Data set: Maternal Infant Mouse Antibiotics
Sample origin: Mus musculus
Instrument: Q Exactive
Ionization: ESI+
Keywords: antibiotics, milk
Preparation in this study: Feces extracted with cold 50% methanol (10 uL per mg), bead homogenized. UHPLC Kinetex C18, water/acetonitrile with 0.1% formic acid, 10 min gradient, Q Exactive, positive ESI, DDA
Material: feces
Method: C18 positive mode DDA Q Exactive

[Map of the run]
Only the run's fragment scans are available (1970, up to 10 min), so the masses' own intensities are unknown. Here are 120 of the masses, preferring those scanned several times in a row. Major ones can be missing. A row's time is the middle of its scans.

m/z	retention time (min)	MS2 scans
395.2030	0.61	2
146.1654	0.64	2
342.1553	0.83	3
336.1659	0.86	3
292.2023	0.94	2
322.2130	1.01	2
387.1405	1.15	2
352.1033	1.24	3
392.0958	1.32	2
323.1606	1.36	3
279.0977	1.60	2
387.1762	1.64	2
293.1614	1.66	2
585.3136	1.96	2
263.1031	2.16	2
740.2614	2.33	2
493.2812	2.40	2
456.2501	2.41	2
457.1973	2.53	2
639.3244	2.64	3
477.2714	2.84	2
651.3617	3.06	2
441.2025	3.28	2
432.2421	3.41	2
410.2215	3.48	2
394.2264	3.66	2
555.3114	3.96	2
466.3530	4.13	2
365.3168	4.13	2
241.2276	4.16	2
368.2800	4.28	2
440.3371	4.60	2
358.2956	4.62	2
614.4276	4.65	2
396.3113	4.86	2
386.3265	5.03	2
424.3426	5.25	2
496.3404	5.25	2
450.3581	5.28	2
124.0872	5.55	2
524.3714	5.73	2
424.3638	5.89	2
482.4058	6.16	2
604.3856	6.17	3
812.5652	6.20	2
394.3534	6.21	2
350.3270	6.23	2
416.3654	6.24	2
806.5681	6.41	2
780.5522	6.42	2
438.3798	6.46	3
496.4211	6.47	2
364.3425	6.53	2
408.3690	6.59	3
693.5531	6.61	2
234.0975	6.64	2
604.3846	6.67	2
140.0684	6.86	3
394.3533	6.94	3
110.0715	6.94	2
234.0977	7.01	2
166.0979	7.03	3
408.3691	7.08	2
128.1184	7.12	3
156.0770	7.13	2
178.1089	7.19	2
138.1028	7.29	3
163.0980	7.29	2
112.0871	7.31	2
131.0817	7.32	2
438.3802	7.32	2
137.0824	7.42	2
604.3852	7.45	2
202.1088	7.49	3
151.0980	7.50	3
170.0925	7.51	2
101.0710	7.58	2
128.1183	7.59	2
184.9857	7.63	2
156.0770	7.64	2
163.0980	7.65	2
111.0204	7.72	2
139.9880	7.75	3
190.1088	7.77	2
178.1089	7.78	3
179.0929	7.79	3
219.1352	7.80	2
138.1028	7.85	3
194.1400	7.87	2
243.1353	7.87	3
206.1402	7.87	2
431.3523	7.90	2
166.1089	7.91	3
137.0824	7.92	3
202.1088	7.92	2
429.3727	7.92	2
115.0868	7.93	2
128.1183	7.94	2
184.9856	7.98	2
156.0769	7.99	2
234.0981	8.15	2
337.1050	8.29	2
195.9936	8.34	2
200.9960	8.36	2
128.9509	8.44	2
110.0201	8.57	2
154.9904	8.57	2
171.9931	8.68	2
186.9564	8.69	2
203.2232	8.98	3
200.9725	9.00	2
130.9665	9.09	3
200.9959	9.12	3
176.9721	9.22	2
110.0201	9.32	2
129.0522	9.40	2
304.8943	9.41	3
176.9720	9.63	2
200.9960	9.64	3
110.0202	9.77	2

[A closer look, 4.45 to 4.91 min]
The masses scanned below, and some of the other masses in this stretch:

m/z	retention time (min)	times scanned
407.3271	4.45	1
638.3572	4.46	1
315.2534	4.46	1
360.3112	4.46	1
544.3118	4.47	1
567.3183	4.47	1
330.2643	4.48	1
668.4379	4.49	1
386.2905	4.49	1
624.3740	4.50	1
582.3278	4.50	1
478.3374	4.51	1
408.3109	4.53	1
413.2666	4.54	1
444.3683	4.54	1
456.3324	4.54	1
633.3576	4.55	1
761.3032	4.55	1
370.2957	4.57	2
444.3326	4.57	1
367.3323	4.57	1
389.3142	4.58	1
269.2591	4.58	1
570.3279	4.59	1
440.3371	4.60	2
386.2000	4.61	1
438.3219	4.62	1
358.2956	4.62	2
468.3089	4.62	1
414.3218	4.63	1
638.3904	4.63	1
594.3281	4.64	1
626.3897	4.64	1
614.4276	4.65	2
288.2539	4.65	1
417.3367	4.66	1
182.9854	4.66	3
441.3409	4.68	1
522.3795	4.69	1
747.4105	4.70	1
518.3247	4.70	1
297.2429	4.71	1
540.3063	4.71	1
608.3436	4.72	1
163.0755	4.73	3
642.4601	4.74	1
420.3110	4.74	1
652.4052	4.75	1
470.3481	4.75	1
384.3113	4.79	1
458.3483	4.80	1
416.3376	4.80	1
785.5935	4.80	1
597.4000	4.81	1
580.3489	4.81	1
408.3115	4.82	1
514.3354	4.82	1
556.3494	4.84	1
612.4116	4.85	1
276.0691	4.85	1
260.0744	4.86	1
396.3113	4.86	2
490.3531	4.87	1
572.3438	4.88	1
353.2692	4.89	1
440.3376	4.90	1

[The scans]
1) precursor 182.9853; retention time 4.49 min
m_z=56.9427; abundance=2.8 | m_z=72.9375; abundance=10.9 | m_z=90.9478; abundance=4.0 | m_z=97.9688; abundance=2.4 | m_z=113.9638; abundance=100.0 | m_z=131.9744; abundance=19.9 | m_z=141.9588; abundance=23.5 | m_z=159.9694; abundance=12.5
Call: Reads as inorganic or metal-containing ion. Estimated probability 0.80.

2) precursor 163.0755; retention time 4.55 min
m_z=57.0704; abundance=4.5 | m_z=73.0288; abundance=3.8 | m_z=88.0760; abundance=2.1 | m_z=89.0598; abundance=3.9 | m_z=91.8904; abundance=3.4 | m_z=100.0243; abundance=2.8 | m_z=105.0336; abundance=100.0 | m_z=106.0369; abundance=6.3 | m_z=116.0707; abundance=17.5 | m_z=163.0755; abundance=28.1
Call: Ion formula C10H11O2+; adduct and structure open. Estimated probability 1.00.
Peak formulas, by exact mass: 163.0755: C10H11O2+ precursor; 105.0336: C7H5O+ loss of C3H6O
Chance of each structure for C10H10O2 [M+H]+: Benzoylacetone, CC(=O)CC(=O)c1ccccc1: 0.48; Allyl benzoate, C=CCOC(=O)c1ccccc1: 0.10; something else: 0.42

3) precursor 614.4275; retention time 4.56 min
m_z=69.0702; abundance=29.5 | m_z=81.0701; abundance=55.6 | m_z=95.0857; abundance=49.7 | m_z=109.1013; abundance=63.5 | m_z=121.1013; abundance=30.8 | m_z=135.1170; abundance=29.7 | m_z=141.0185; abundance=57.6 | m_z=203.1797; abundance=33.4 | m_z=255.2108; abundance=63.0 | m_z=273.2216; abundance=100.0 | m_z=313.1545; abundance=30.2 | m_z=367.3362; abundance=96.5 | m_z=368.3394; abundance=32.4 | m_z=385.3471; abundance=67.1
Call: C33H60NO9+; most likely C33H56O9 as [M+NH4]+. No structure assigned. Estimated probability 0.95. Likely class: Steroids and steroid derivatives.
Peak formulas, by exact mass: 385.3471: C27H45O+; 273.2216: C19H29O+; 255.2108: C19H27+; 203.1797: C15H23+; 141.0185: C6H5O4+; 135.1170: C10H15+; 121.1013: C9H13+; 109.1013: C8H13+; 95.0857: C7H11+; 81.0701: C6H9+; 69.0702: C5H9+

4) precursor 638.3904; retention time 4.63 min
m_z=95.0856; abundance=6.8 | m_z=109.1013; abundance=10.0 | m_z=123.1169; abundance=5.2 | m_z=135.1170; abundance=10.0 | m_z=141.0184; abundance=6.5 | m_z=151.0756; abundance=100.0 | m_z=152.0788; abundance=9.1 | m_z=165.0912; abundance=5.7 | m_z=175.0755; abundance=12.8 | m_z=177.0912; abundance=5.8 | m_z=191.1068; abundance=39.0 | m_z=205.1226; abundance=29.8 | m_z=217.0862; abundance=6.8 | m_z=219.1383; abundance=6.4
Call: C34H56NO10+; most likely C34H52O10 as [M+NH4]+. No structure assigned. Estimated probability 0.98.
Peak formulas, by exact mass: 219.1383: C14H19O2+; 217.0862: C13H13O3+; 205.1226: C13H17O2+; 191.1068: C12H15O2+; 177.0912: C11H13O2+; 175.0755: C11H11O2+; 165.0912: C10H13O2+; 151.0756: C9H11O2+; 141.0184: C6H5O4+; 135.1170: C10H15+; 123.1169: C9H15+; 109.1013: C8H13+; 95.0856: C7H11+

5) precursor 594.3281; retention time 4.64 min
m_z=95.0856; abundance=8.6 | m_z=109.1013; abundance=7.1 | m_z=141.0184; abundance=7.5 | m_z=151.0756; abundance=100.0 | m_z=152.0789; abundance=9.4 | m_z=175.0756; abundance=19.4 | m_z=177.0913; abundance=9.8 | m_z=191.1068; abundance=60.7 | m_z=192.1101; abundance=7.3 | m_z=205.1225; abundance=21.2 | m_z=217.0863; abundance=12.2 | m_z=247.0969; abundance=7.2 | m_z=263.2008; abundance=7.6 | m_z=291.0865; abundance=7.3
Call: C31H48NO10+; most likely C31H44O10 as [M+NH4]+. No structure assigned. Estimated probability 0.98.
Peak formulas, by exact mass: 291.0865: C15H15O6+; 263.2008: C17H27O2+; 247.0969: C14H15O4+; 217.0863: C13H13O3+; 205.1225: C13H17O2+; 191.1068: C12H15O2+; 177.0913: C11H13O2+; 175.0756: C11H11O2+; 151.0756: C9H11O2+; 141.0184: C6H5O4+; 109.1013: C8H13+; 95.0856: C7H11+

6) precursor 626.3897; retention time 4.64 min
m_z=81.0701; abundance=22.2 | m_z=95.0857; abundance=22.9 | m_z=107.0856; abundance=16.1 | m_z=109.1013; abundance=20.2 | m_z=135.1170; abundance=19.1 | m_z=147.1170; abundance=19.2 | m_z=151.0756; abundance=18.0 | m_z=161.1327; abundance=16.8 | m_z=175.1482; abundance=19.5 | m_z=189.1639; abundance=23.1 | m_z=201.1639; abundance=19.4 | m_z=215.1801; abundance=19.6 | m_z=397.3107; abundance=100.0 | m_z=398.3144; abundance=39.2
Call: Tentative composition C33H56NO10+. The call may need more than this one scan. Estimated probability 0.68.
Peak formulas, by exact mass: 397.3107: C27H41O2+; 215.1801: C16H23+; 201.1639: C15H21+; 189.1639: C14H21+; 175.1482: C13H19+; 161.1327: C12H17+; 151.0756: C9H11O2+; 147.1170: C11H15+; 135.1170: C10H15+; 109.1013: C8H13+; 107.0856: C8H11+; 95.0857: C7H11+; 81.0701: C6H9+

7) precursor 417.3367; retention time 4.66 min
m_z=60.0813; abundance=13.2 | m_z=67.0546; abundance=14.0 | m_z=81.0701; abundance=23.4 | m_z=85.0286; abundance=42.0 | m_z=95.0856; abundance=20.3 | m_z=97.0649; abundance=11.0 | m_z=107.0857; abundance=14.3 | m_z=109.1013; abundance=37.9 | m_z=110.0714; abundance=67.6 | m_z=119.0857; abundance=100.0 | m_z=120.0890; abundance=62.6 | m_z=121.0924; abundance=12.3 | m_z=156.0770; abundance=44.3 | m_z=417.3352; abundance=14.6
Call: Tentative composition C27H45O3+. Estimated probability 0.56.
Peak formulas, by exact mass: 417.3352: C27H45O3+ precursor; 119.0857: C9H11+; 109.1013: C8H13+; 107.0857: C8H11+; 97.0649: C6H9O+; 95.0856: C7H11+; 85.0286: C4H5O2+; 81.0701: C6H9+; 67.0546: C5H7+
Chance of each structure for C27H44O3 [M+H]+: Secalciferol, C=C1CCC(O)CC1=CC=C1CCCC2(C)C1CCC2C(C)CCC(O)C(C)(C)O: 0.14; something else: 0.86

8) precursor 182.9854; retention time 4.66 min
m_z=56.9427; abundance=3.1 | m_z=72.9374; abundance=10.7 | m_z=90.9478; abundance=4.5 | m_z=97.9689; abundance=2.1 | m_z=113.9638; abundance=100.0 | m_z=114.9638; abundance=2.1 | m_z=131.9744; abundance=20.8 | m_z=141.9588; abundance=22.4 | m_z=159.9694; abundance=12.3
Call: Reads as inorganic or metal-containing ion. Estimated probability 0.80.

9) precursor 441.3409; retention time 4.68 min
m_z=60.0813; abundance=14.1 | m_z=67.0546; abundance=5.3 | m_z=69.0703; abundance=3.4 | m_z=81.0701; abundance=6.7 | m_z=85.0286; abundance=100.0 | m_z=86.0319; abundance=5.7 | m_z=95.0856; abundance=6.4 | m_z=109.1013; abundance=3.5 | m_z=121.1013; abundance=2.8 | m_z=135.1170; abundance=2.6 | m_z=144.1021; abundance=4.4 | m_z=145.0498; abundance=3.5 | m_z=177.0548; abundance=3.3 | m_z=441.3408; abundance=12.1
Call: Probably CAR 18:2;O, C25H45NO5, as [M+H]+. What was isolated is the M+1 isotope of that ion. Estimated probability 0.76.

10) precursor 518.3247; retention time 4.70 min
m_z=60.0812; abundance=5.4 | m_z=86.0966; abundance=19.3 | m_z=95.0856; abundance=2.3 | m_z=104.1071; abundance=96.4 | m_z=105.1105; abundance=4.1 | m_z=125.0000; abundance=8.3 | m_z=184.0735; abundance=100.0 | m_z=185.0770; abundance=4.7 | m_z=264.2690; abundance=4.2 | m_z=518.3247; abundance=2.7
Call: [M+H]+ of LPC 18:3, C26H48NO7P (rule-based lipid annotation).
Peak formulas, by exact mass: 518.3247: C26H49NO7P+ precursor; 264.2690: C18H34N+; 184.0735: C5H15NO4P+; 125.0000: C2H6O4P+; 104.1071: C5H14NO+; 86.0966: C5H12N+; 60.0812: C3H10N+

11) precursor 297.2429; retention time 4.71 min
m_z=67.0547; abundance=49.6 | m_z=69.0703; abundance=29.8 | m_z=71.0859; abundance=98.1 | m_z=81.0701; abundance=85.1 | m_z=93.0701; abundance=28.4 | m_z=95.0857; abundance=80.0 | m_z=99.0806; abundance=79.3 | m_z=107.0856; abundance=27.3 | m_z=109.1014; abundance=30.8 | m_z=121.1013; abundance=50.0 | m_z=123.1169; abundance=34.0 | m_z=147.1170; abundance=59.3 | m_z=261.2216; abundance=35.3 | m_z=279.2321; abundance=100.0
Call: Ion formula C18H33O3+; adduct and structure open. Estimated probability 1.00.
Peak formulas, by exact mass: 279.2321: C18H31O2+ loss of H2O; 261.2216: C18H29O+ loss of 2 H2O; 147.1170: C11H15+; 123.1169: C9H15+; 121.1013: C9H13+; 109.1014: C8H13+; 107.0856: C8H11+; 99.0806: C6H11O+; 95.0857: C7H11+; 93.0701: C7H9+; 81.0701: C6H9+; 71.0859: C5H11+; 69.0703: C5H9+; 67.0547: C5H7+

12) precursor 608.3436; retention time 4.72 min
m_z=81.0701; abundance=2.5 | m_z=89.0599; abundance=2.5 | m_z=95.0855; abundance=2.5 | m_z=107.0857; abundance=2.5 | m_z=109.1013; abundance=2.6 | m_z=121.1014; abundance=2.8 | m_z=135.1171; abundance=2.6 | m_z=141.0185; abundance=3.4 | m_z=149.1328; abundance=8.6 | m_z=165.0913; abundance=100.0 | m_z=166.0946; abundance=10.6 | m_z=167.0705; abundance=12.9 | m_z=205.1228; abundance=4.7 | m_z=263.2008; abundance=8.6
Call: Tentative formulas, best first: C32H50NO10+ 0.64. If right, neutral C32H46O10, [M+NH4]+. If C32H50NO10+: fragment formulas: 263.2008 C17H27O2+, 205.1228 C13H17O2+, 167.0705 C9H11O3+, 165.0913 C10H13O2+, 149.1328 C11H17+.

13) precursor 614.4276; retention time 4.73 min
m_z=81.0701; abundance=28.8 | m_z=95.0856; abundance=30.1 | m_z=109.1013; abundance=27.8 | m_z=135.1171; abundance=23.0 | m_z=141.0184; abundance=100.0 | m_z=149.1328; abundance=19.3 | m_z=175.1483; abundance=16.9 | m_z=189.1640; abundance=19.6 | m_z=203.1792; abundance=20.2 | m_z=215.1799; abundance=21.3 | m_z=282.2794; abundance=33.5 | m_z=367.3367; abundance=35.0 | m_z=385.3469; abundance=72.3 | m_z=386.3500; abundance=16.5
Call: Ion formula C33H60NO9+; adduct and structure open. Estimated probability 0.99. Likely class: Steroids and steroid derivatives.
Peak formulas, by exact mass: 385.3469: C27H45O+; 282.2794: C18H36NO+; 215.1799: C16H23+; 203.1792: C15H23+; 189.1640: C14H21+; 175.1483: C13H19+; 149.1328: C11H17+; 141.0184: C6H5O4+; 135.1171: C10H15+; 109.1013: C8H13+; 95.0856: C7H11+; 81.0701: C6H9+

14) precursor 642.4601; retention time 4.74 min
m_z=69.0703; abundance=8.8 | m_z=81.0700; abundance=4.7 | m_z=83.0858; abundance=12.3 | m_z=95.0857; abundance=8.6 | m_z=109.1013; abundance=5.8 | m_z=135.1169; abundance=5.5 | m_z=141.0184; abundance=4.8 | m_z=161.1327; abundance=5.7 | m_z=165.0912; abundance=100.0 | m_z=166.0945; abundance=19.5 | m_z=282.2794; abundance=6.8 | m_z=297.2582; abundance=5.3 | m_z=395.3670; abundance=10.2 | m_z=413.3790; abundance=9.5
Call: Fragments with one fitting formula: 165.0912 C10H13O2+, 161.1327 C12H17+, 135.1169 C10H15+, 109.1013 C8H13+, 95.0857 C7H11+, 83.0858 C6H11+, 69.0703 C5H9+.

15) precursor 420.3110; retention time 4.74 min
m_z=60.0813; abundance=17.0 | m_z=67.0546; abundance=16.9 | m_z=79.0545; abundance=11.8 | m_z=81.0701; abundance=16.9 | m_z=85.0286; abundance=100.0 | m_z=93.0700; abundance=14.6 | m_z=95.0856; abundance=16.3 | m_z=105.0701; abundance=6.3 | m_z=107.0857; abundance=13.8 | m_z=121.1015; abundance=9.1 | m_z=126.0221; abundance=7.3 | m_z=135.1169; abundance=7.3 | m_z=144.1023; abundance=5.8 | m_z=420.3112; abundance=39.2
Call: Ion formula C25H42NO4+; adduct and structure open. Estimated probability 1.00. Likely class: Fatty Acyls.
Peak formulas, by exact mass: 420.3112: C25H42NO4+ precursor; 144.1023: C7H14NO2+; 135.1169: C10H15+; 121.1015: C9H13+; 107.0857: C8H11+; 105.0701: C8H9+; 95.0856: C7H11+; 93.0700: C7H9+; 85.0286: C4H5O2+; 81.0701: C6H9+; 79.0545: C6H7+; 67.0546: C5H7+; 60.0813: C3H10N+

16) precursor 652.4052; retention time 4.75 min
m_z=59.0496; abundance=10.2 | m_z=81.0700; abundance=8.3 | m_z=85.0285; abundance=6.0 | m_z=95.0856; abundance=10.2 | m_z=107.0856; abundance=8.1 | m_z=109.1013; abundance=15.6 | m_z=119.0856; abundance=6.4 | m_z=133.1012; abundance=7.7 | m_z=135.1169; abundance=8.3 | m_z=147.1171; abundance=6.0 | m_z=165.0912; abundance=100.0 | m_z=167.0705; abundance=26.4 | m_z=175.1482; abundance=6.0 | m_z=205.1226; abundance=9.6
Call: Fragments with one fitting formula: 167.0705 C9H11O3+, 165.0912 C10H13O2+, 147.1171 C11H15+, 135.1169 C10H15+, 133.1012 C10H13+, 119.0856 C9H11+, 109.1013 C8H13+, 107.0856 C8H11+, 95.0856 C7H11+, 85.0285 C4H5O2+, 81.0700 C6H9+, 59.0496 C3H7O+. Tentative formulas, best first: C35H58NO10+ 0.30.

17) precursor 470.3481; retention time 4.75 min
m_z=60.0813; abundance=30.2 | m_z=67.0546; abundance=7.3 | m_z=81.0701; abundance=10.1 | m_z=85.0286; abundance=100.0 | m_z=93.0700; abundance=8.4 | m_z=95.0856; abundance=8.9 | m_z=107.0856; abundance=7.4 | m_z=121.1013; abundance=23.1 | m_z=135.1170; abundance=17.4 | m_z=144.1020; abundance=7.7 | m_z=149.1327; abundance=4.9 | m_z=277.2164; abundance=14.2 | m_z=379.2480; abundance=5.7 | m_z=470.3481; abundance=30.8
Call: [M+H]+ of CAR 19:2;O2, C26H47NO6 (rule-based lipid annotation).
Peak formulas, by exact mass: 470.3481: C26H48NO6+ precursor; 277.2164: C18H29O2+; 149.1327: C11H17+; 144.1020: C7H14NO2+; 135.1170: C10H15+; 121.1013: C9H13+; 107.0856: C8H11+; 95.0856: C7H11+; 93.0700: C7H9+; 85.0286: C4H5O2+; 81.0701: C6H9+; 67.0546: C5H7+; 60.0813: C3H10N+

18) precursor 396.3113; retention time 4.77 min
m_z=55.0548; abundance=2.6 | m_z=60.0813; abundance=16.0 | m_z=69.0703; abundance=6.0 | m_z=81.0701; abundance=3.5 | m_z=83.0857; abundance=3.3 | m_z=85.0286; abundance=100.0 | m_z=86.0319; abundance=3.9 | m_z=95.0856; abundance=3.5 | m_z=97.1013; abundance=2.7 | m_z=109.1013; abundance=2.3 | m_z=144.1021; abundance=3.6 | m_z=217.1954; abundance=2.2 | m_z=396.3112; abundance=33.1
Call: Ion formula C23H42NO4+; adduct and structure open. Estimated probability 1.00. Likely class: Fatty Acyls.
Peak formulas, by exact mass: 396.3112: C23H42NO4+ precursor; 85.0286: C4H5O2+; 69.0703: C5H9+; 60.0813: C3H10N+

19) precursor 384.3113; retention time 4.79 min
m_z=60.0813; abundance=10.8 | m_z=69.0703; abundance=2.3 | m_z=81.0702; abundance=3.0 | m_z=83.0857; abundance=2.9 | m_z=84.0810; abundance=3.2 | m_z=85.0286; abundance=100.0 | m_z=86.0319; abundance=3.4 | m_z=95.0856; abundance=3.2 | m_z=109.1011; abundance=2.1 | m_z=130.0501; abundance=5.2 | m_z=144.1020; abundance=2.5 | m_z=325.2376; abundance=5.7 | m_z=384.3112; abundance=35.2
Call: Level 3: CAR 15:1 | C22H41NO4 | [M+H]+.
Peak formulas, by exact mass: 384.3112: C22H42NO4+ precursor; 325.2376: C19H33O4+ loss of C3H9N; 130.0501: C5H8NO3+; 85.0286: C4H5O2+; 60.0813: C3H10N+

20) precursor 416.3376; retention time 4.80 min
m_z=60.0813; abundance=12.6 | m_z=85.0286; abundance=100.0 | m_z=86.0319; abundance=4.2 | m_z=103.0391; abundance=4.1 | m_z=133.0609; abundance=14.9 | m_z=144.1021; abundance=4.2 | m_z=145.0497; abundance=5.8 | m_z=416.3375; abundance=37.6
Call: [M+H]+ of CAR 16:0;O, C23H45NO5 (rule-based lipid annotation). The places of the oxygens and of any double bond are not determined.
Peak formulas, by exact mass: 416.3375: C23H46NO5+ precursor; 145.0497: C6H9O4+; 144.1021: C7H14NO2+; 103.0391: C4H7O3+; 85.0286: C4H5O2+; 60.0813: C3H10N+

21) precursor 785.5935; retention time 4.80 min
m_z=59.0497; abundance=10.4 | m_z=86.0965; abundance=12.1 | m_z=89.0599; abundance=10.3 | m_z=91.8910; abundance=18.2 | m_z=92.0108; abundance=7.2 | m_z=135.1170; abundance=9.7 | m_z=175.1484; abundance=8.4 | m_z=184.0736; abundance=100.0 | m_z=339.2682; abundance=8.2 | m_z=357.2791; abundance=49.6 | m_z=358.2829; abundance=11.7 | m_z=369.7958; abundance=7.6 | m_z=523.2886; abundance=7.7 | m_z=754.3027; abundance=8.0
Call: Fragments with one fitting formula: 135.1170 C10H15+, 89.0599 C4H9O2+, 86.0965 C5H12N+.

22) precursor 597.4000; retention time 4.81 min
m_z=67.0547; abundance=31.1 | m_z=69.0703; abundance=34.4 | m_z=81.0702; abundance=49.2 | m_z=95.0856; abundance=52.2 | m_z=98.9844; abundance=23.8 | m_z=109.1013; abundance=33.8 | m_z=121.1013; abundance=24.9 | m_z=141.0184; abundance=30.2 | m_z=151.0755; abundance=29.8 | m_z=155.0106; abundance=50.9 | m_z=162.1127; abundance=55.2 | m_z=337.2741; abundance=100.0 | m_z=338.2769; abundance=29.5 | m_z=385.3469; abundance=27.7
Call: Ion formula C33H57O9+; adduct and structure open. This ion alone may not settle the call. Estimated probability 0.94.
Peak formulas, by exact mass: 385.3469: C27H45O+; 337.2741: C21H37O3+; 151.0755: C9H11O2+; 141.0184: C6H5O4+; 121.1013: C9H13+; 109.1013: C8H13+; 95.0856: C7H11+; 81.0702: C6H9+; 69.0703: C5H9+; 67.0547: C5H7+

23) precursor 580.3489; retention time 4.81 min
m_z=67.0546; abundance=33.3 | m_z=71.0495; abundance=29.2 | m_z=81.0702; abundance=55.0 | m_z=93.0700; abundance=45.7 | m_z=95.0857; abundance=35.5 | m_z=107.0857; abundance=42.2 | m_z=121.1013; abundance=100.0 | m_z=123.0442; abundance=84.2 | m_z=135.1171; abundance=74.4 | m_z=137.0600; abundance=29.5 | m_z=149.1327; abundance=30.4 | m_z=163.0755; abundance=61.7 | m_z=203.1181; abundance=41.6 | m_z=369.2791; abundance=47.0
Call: C31H50NO9+; most likely C31H46O9 as [M+NH4]+. No structure assigned. Estimated probability 0.96.
Peak formulas, by exact mass: 369.2791: C25H37O2+; 163.0755: C10H11O2+; 149.1327: C11H17+; 137.0600: C8H9O2+; 135.1171: C10H15+; 123.0442: C7H7O2+; 121.1013: C9H13+; 107.0857: C8H11+; 95.0857: C7H11+; 93.0700: C7H9+; 81.0702: C6H9+; 71.0495: C4H7O+; 67.0546: C5H7+

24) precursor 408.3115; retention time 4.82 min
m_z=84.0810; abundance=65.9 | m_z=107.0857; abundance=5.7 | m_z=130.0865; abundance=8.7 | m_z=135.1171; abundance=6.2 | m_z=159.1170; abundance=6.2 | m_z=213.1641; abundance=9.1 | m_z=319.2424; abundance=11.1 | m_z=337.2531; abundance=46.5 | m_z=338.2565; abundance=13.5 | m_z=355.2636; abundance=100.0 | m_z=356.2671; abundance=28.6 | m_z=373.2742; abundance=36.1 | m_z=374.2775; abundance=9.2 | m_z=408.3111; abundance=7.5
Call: Ion formula C24H42NO4+; adduct and structure open. Estimated probability 1.00. Likely class: Steroids and steroid derivatives.
Peak formulas, by exact mass: 408.3111: C24H42NO4+ precursor; 373.2742: C24H37O3+ loss of H2O + NH3; 355.2636: C24H35O2+ loss of 2 H2O + NH3; 337.2531: C24H33O+; 319.2424: C24H31+; 213.1641: C16H21+; 159.1170: C12H15+; 135.1171: C10H15+; 107.0857: C8H11+

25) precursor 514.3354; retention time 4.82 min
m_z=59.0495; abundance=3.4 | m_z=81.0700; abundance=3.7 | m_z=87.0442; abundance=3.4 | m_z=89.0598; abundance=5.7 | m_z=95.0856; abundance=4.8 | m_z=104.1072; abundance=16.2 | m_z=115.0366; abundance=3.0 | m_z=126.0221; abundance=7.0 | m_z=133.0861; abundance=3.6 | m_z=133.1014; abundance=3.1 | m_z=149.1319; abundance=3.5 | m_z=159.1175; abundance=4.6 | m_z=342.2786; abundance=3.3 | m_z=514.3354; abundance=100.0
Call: Fragments with one fitting formula: 159.1175 C12H15+, 133.1014 C10H13+, 133.0861 C6H13O3+, 104.1072 C5H14NO+, 95.0856 C7H11+, 89.0598 C4H9O2+, 87.0442 C4H7O2+, 81.0700 C6H9+, 59.0495 C3H7O+.

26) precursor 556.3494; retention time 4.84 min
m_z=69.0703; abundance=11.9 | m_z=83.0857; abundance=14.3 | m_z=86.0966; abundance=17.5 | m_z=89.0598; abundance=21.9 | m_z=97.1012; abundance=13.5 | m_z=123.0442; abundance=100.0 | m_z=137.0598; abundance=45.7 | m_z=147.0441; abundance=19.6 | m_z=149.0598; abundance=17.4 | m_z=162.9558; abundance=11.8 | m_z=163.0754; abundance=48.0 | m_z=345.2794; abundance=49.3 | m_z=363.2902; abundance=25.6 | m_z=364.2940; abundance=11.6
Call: Fragments with one fitting formula: 137.0598 C8H9O2+, 123.0442 C7H7O2+, 97.1012 C7H13+, 89.0598 C4H9O2+, 86.0966 C5H12N+, 83.0857 C6H11+, 69.0703 C5H9+.

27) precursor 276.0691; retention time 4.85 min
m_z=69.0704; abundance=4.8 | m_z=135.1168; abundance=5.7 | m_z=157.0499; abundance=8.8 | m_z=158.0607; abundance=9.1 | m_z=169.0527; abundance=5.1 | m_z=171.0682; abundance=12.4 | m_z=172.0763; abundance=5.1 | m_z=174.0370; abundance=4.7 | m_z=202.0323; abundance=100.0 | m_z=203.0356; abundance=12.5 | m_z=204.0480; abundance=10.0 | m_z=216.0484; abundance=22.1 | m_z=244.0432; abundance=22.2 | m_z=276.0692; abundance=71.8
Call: Ion formula C14H14NO3S+; adduct and structure open. Estimated probability 0.99.
Peak formulas, by exact mass: 276.0692: C14H14NO3S+ precursor; 244.0432: C13H10NO2S+ loss of CH4O; 216.0484: C12H10NOS+ loss of C2H4O2; 204.0480: C11H10NOS+ loss of C3H4O2; 202.0323: C11H8NOS+ loss of C3H6O2; 174.0370: C10H8NS+; 172.0763: C11H10NO+; 171.0682: C11H9NO+•; 158.0607: C10H8NO+; 69.0704: C5H9+

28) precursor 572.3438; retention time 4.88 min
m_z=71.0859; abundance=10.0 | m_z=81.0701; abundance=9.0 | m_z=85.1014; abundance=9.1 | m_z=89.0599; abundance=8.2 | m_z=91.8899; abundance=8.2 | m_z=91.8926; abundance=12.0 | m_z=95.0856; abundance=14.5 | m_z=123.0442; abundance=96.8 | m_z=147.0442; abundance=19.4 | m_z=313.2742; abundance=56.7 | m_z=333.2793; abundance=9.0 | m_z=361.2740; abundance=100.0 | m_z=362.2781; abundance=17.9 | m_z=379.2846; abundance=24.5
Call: C29H50NO10+; most likely C29H46O10 as [M+NH4]+. No structure assigned. Estimated probability 0.87.
Peak formulas, by exact mass: 379.2846: C23H39O4+; 361.2740: C23H37O3+; 333.2793: C22H37O2+; 313.2742: C19H37O3+; 147.0442: C9H7O2+; 123.0442: C7H7O2+; 95.0856: C7H11+; 89.0599: C4H9O2+; 85.1014: C6H13+; 81.0701: C6H9+; 71.0859: C5H11+

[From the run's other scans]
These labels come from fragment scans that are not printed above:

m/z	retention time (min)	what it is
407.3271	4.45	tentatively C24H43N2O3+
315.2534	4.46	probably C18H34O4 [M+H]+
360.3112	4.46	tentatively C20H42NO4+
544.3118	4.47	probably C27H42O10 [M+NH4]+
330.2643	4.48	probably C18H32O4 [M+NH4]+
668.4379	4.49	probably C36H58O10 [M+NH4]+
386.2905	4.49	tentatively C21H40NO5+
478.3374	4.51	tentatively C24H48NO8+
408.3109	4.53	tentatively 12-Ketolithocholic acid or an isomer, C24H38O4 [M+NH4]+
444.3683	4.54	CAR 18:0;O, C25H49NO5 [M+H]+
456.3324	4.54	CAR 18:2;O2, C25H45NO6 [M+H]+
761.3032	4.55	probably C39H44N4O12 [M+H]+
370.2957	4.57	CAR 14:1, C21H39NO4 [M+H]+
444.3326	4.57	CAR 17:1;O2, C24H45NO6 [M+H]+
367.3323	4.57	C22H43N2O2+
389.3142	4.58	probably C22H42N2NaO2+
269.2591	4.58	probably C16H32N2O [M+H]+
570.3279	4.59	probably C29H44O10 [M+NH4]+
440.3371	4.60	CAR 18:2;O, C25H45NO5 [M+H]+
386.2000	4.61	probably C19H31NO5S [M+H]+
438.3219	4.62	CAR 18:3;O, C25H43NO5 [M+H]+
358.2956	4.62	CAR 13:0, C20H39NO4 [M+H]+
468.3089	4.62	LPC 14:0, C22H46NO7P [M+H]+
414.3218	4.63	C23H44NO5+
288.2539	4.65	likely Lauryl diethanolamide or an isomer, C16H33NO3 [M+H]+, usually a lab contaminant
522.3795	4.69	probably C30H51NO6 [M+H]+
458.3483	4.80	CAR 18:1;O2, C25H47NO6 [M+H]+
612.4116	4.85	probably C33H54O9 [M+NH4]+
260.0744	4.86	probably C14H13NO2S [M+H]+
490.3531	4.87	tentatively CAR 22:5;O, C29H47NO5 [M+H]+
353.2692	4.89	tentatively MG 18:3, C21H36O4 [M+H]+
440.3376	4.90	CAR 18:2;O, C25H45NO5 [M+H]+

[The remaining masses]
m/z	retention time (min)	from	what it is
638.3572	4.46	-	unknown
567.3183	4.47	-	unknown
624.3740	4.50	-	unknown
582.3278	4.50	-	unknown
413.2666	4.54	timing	probably [M+Na]+ of the molecule that gives 408.3109 (tentatively 12-Ketolithocholic acid or an isomer)
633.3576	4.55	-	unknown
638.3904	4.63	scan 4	probably C34H52O10 [M+NH4]+
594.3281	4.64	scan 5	probably C31H44O10 [M+NH4]+
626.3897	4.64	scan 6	tentatively C33H56NO10+
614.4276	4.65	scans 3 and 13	probably C33H56O9 [M+NH4]+
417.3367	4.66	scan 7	tentatively C27H45O3+
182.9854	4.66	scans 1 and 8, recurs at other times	probably an inorganic or metal-containing ion (perhaps background, or a peak's tail)
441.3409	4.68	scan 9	perhaps an isotope peak of C25H46NO5+
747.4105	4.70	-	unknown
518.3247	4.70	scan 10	LPC 18:3, C26H48NO7P [M+H]+
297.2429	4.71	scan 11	C18H33O3+
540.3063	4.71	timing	probably [M+Na]+ of the molecule that gives 518.3247 (LPC 18:3)
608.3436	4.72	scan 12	unknown
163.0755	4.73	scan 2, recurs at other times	C10H11O2+ (perhaps background, or a peak's tail)
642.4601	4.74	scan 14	unknown
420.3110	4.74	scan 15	C25H42NO4+
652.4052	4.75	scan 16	unknown
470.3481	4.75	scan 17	CAR 19:2;O2, C26H47NO6 [M+H]+
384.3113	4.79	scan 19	CAR 15:1, C22H41NO4 [M+H]+
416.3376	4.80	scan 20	CAR 16:0;O, C23H45NO5 [M+H]+
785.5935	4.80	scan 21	unknown
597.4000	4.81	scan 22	probably C33H57O9+
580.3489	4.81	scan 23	probably C31H46O9 [M+NH4]+
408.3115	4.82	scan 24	C24H42NO4+
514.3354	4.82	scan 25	unknown
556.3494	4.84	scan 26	unknown
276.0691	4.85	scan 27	C14H14NO3S+
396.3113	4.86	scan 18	C23H42NO4+
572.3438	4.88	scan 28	probably C29H46O10 [M+NH4]+

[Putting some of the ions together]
- At 4.53 min, 2 masses probably come from one molecule, tentatively 12-Ketolithocholic acid or an isomer (C24H38O4): 408.3109 [M+NH4]+ and 413.2666 [M+Na]+.
- At 4.70 min, 2 masses probably come from one molecule, LPC 18:3 (C26H48NO7P): 518.3247 [M+H]+ and 540.3063 [M+Na]+.